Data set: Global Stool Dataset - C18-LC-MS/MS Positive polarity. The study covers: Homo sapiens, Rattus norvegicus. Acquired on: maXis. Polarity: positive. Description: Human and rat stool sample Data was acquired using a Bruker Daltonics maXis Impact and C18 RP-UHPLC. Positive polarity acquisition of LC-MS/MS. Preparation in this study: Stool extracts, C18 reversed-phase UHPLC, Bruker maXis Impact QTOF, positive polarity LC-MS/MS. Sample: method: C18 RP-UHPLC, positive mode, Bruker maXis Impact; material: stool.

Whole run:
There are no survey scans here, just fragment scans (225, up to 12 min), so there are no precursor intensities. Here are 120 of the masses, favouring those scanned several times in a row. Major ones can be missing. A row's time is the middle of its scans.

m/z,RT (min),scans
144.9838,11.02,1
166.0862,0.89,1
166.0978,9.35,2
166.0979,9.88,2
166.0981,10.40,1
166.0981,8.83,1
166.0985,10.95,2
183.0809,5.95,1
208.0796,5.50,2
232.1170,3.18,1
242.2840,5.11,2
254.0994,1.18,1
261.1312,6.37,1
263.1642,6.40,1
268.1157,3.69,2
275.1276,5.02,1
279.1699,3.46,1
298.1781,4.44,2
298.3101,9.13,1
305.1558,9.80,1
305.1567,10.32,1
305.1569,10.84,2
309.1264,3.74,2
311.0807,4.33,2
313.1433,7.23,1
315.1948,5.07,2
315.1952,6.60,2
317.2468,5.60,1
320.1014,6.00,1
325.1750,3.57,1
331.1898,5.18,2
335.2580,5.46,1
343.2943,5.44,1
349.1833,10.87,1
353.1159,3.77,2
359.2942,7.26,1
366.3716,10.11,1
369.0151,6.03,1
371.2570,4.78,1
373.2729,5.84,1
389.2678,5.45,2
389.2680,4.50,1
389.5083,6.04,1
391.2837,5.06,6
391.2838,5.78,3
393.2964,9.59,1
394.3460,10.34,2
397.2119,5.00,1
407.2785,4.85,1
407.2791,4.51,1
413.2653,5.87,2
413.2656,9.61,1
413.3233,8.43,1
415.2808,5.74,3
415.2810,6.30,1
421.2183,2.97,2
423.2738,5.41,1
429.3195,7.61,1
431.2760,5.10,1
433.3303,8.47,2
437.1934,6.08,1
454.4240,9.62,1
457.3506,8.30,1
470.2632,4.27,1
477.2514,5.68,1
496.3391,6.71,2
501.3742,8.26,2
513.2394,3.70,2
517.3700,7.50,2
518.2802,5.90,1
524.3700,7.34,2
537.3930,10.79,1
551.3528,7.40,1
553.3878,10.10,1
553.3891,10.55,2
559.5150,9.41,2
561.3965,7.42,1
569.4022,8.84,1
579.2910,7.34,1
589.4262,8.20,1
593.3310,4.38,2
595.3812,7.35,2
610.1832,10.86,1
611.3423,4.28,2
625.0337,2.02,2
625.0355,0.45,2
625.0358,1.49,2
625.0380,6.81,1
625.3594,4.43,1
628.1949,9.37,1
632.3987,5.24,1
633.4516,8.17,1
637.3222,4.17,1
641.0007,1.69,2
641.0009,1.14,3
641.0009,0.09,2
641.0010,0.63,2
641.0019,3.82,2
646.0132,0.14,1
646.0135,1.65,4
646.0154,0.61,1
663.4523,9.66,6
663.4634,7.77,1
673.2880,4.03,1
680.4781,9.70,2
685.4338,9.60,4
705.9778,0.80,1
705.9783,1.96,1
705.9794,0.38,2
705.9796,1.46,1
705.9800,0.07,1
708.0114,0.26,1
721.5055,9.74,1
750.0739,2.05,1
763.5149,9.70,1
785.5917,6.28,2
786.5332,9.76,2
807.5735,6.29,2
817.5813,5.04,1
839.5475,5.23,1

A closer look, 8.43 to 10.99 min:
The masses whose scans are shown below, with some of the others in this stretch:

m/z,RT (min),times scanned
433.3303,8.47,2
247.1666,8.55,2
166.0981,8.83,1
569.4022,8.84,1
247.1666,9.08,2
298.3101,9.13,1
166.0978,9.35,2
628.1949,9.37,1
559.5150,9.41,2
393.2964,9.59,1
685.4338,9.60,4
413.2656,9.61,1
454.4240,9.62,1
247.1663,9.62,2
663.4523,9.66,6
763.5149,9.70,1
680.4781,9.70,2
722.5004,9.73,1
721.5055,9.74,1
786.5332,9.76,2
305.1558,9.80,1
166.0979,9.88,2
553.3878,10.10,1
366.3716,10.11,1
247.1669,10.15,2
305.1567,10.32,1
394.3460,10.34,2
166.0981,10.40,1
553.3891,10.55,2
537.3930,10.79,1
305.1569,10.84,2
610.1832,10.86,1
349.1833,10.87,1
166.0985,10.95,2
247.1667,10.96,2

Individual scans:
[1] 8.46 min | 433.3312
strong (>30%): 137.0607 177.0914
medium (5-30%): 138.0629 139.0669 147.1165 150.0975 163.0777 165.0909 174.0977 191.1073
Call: Likely formula C27H44O4 ([M+H]+, ion C27H45O4+).
Annotated peaks:
  m/z 137.0607 C8H9O2+
  m/z 147.1165 C11H15+
  m/z 165.0909 C10H13O2+
  m/z 177.0914 C11H13O2+
  m/z 191.1073 C12H15O2+
Candidates for C27H44O4 [M+H]+, with the chance of each:
  Cc1cc(O)cc2c1OC(C)(CCCC(C)CCCC(C)CCCC(C)C(=O)O)CC2: 0.40
  something else: 0.60

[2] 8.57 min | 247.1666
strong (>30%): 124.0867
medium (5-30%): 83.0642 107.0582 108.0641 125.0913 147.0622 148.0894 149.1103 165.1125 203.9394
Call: Ion formula probably C12H19N6+. A better scan would help confirm this.
Annotated peaks:
  m/z 124.0867 C6H10N3+ loss of C6H9N3
  m/z 165.1125 C8H13N4+ loss of C4H6N2

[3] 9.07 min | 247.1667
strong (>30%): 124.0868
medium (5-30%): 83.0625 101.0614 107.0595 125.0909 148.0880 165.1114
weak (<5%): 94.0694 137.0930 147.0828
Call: Ion formula C12H19N6+; adduct and structure open. A better scan would help confirm this.
Annotated peaks:
  m/z 107.0595 C6H7N2+ loss of C6H12N4
  m/z 124.0868 C6H10N3+ loss of C6H9N3

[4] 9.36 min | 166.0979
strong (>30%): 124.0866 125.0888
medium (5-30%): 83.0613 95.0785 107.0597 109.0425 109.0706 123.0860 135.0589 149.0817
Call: Likely formula C8H11N3O ([M+H]+, ion C8H12N3O+). A better scan would help confirm this.
Annotated peaks:
  m/z 83.0613 C4H7N2+ loss of C4H5NO
  m/z 107.0597 C6H7N2+ loss of C2H5NO
  m/z 124.0866 C6H10N3+ loss of C2H2O
Candidates for C8H11N3O [M+H]+, with the chance of each:
  CC(=O)Nc1nc(N)ccc1C (in silico): 0.04
  CC(=O)Nc1cc(C)cc(N)n1 (in silico): 0.04
  CC(=O)Nc1ccc(C)c(N)n1 (in silico): 0.03
  something else: 0.89

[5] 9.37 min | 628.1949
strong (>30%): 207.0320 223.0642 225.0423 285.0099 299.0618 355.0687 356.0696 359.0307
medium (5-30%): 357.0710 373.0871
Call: Reads as siloxane background ion.

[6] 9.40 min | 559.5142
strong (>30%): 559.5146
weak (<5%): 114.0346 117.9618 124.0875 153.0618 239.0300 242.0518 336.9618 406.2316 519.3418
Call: Ion formula probably C34H68N2NaO2+. Another ion of the same compound would help confirm this.

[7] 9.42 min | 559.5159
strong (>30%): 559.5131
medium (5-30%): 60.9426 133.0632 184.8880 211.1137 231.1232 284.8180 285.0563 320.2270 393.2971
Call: Ion formula probably C34H68N2NaO2+. Another ion of the same compound would help confirm this.

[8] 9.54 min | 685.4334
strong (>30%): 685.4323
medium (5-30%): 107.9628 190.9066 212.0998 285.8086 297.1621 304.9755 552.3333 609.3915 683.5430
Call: Ion formula probably C42H63NaO4P+. Another ion of the same compound would help confirm this.

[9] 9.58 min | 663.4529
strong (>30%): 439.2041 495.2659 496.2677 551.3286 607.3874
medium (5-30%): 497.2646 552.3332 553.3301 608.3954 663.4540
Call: [M+H]+ of C42H63O4P, probably Tris(2,4-di-tert-butylphenyl)phosphate, CC(C)(C)c1ccc(OP(=O)(Oc2ccc(C(C)(C)C)cc2C(C)(C)C)Oc2ccc(C(C)(C)C)cc2C(C)(C)C)c(C(C)(C)C)c1.
Annotated peaks:
  m/z 439.2041 C26H32O4P+
  m/z 495.2659 C30H40O4P+ loss of C12H24
  m/z 551.3286 C34H48O4P+ loss of C8H16
  m/z 607.3874 C38H56O4P+ loss of C4H8
  m/z 663.4540 precursor
Candidates for C42H63O4P [M+H]+, with the chance of each:
  Tris(2,4-di-tert-butylphenyl)phosphate, CC(C)(C)c1ccc(OP(=O)(Oc2ccc(C(C)(C)C)cc2C(C)(C)C)Oc2ccc(C(C)(C)C)cc2C(C)(C)C)c(C(C)(C)C)c1: 0.80
  something else: 0.20

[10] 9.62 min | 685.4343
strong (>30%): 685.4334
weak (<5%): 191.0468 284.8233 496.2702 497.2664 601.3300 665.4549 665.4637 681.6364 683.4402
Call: Comes out with scan 9, and together they fit one molecule, C42H63O4P, as [M+H]+ there and [M+Na]+ here. That would make the ion C42H63NaO4P+.

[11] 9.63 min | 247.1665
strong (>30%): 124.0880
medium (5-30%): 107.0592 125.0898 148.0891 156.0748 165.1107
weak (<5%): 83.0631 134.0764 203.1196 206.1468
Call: Ion formula C12H19N6+; adduct and structure open. A better scan would help confirm this.

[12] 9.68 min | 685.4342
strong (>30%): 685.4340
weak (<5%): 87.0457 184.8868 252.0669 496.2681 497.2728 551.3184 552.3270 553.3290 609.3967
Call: Elutes with scan 9, and the two masses fit one molecule, C42H63O4P, as [M+H]+ there and [M+Na]+ here. So this ion is probably C42H63NaO4P+.

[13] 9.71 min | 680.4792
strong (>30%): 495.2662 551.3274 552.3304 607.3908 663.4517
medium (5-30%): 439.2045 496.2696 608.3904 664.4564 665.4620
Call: Elutes with scan 9, and the two masses fit one molecule, C42H63O4P, as [M+H]+ there and [M+NH4]+ here. [M+NH4]+ of C42H63O4P, probably Tris(2,4-di-tert-butylphenyl)phosphate, CC(C)(C)c1ccc(OP(=O)(Oc2ccc(C(C)(C)C)cc2C(C)(C)C)Oc2ccc(C(C)(C)C)cc2C(C)(C)C)c(C(C)(C)C)c1. Likely class: Organic phosphoric acids and derivatives.
Annotated peaks:
  m/z 439.2045 C26H32O4P+
  m/z 495.2662 C30H40O4P+ loss of C12H27N
  m/z 551.3274 C34H48O4P+ loss of C8H19N
  m/z 607.3908 C38H56O4P+ loss of C4H11N
  m/z 663.4517 C42H64O4P+ loss of NH3
Candidates for C42H63O4P [M+NH4]+, with the chance of each:
  Tris(2,4-di-tert-butylphenyl)phosphate, CC(C)(C)c1ccc(OP(=O)(Oc2ccc(C(C)(C)C)cc2C(C)(C)C)Oc2ccc(C(C)(C)C)cc2C(C)(C)C)c(C(C)(C)C)c1: 0.79
  something else: 0.21

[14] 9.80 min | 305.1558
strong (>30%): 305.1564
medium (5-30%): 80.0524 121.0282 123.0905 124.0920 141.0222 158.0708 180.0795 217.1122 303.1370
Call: No annotation.

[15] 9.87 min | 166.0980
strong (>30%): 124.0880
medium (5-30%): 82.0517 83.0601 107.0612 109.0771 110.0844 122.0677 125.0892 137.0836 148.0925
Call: Ion formula probably C8H12N3O+. A better scan would help confirm this.

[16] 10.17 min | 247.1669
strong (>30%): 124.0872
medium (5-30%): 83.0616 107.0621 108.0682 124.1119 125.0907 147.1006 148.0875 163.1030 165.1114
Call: Ion formula C12H19N6+; adduct and structure open. A better scan would help confirm this.
Annotated peaks:
  m/z 124.0872 C6H10N3+ loss of C6H9N3
  m/z 124.1119 C8H14N+ loss of C4H5N5
  m/z 148.0875 C8H10N3+ loss of C4H9N3

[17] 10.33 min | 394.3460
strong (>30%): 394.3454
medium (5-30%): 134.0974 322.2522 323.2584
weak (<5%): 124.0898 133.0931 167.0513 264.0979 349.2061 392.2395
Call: [M+H]+ of C28H43N; a weak lead is DODPA, CC(C)(C)CC(C)(C)c1ccc(Nc2ccc(C(C)(C)CC(C)(C)C)cc2)cc1 or something close to it.

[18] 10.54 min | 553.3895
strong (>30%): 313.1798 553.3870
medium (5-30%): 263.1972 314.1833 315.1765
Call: Likely formula C30H58O5S ([M+Na]+, ion C30H58NaO5S+).
Annotated peaks:
  m/z 263.1972 C15H28NaO2+
  m/z 553.3870 precursor
Candidates for C30H58O5S [M+Na]+, with the chance of each:
  Didodecyl 3,3'-sulphinylbispropionate, CCCCCCCCCCCCOC(=O)CC[S+]([O-])CCC(=O)OCCCCCCCCCCCC: 0.37
  something else: 0.63

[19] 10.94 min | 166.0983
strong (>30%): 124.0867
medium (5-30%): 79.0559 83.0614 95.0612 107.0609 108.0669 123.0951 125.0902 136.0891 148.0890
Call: Mass differences fit C2H2O to 124.0867. Low-mass fragments fit 95.0612 C5H7N2+, 83.0614 C4H7N2+. Ranked ion formulas (unconfirmed): C8H12N3O+ 0.14.

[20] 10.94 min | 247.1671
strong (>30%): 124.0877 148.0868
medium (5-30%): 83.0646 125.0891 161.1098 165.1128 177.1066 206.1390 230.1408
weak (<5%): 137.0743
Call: Ion formula C12H19N6+; adduct and structure open. A better scan would help confirm this.
Annotated peaks:
  m/z 124.0877 C6H10N3+ loss of C6H9N3
  m/z 148.0868 C8H10N3+ loss of C4H9N3
  m/z 165.1128 C8H13N4+ loss of C4H6N2
  m/z 206.1390 C10H16N5+ loss of C2H3N
  m/z 230.1408 C12H16N5+ loss of NH3

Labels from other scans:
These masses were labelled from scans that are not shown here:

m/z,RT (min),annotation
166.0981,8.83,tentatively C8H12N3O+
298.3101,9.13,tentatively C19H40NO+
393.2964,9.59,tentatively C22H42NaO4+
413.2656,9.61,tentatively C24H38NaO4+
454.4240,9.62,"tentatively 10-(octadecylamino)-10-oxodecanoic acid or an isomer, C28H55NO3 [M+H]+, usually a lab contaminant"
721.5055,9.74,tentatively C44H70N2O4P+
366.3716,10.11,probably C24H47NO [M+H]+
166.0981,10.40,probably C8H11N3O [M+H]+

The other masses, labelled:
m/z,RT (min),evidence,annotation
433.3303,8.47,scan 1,probably C27H44O4 [M+H]+
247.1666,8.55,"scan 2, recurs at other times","tentatively C12H19N6+ (perhaps background, or a peak's tail)"
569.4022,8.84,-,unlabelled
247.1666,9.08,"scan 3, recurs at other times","probably C12H19N6+ (perhaps background, or a peak's tail)"
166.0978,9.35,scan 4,probably C8H11N3O [M+H]+
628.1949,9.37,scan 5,probably a siloxane background ion
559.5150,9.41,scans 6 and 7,tentatively C34H68N2NaO2+
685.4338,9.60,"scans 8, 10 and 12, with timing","probably [M+Na]+ of the molecule that gives 663.4523 (likely Tris(2,4-di-tert-butylphenyl)phosphate), usually a lab contaminant"
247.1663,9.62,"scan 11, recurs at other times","probably C12H19N6+ (perhaps background, or a peak's tail)"
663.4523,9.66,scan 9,"likely Tris(2,4-di-tert-butylphenyl)phosphate, C42H63O4P [M+H]+, usually a lab contaminant"
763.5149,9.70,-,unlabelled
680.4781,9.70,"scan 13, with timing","probably [M+NH4]+ of the molecule that gives 663.4523 (likely Tris(2,4-di-tert-butylphenyl)phosphate), usually a lab contaminant"
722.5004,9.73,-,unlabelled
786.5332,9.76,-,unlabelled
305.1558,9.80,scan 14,unlabelled
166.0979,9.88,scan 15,tentatively C8H12N3O+
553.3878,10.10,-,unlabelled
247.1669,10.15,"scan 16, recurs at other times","probably C12H19N6+ (perhaps background, or a peak's tail)"
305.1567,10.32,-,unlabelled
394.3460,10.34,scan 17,"tentatively DODPA or an isomer, C28H43N [M+H]+, usually a lab contaminant"
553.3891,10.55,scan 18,probably C30H58O5S [M+Na]+
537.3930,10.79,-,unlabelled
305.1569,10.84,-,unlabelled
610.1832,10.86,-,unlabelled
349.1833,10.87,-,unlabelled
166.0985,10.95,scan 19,unlabelled
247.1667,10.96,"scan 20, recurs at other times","probably C12H19N6+ (perhaps background, or a peak's tail)"

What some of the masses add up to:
- At 9.66 min, 3 masses probably come from one molecule, likely Tris(2,4-di-tert-butylphenyl)phosphate (C42H63O4P), usually a lab contaminant: 663.4523 [M+H]+, 685.4338 [M+Na]+ and 680.4781 [M+NH4]+.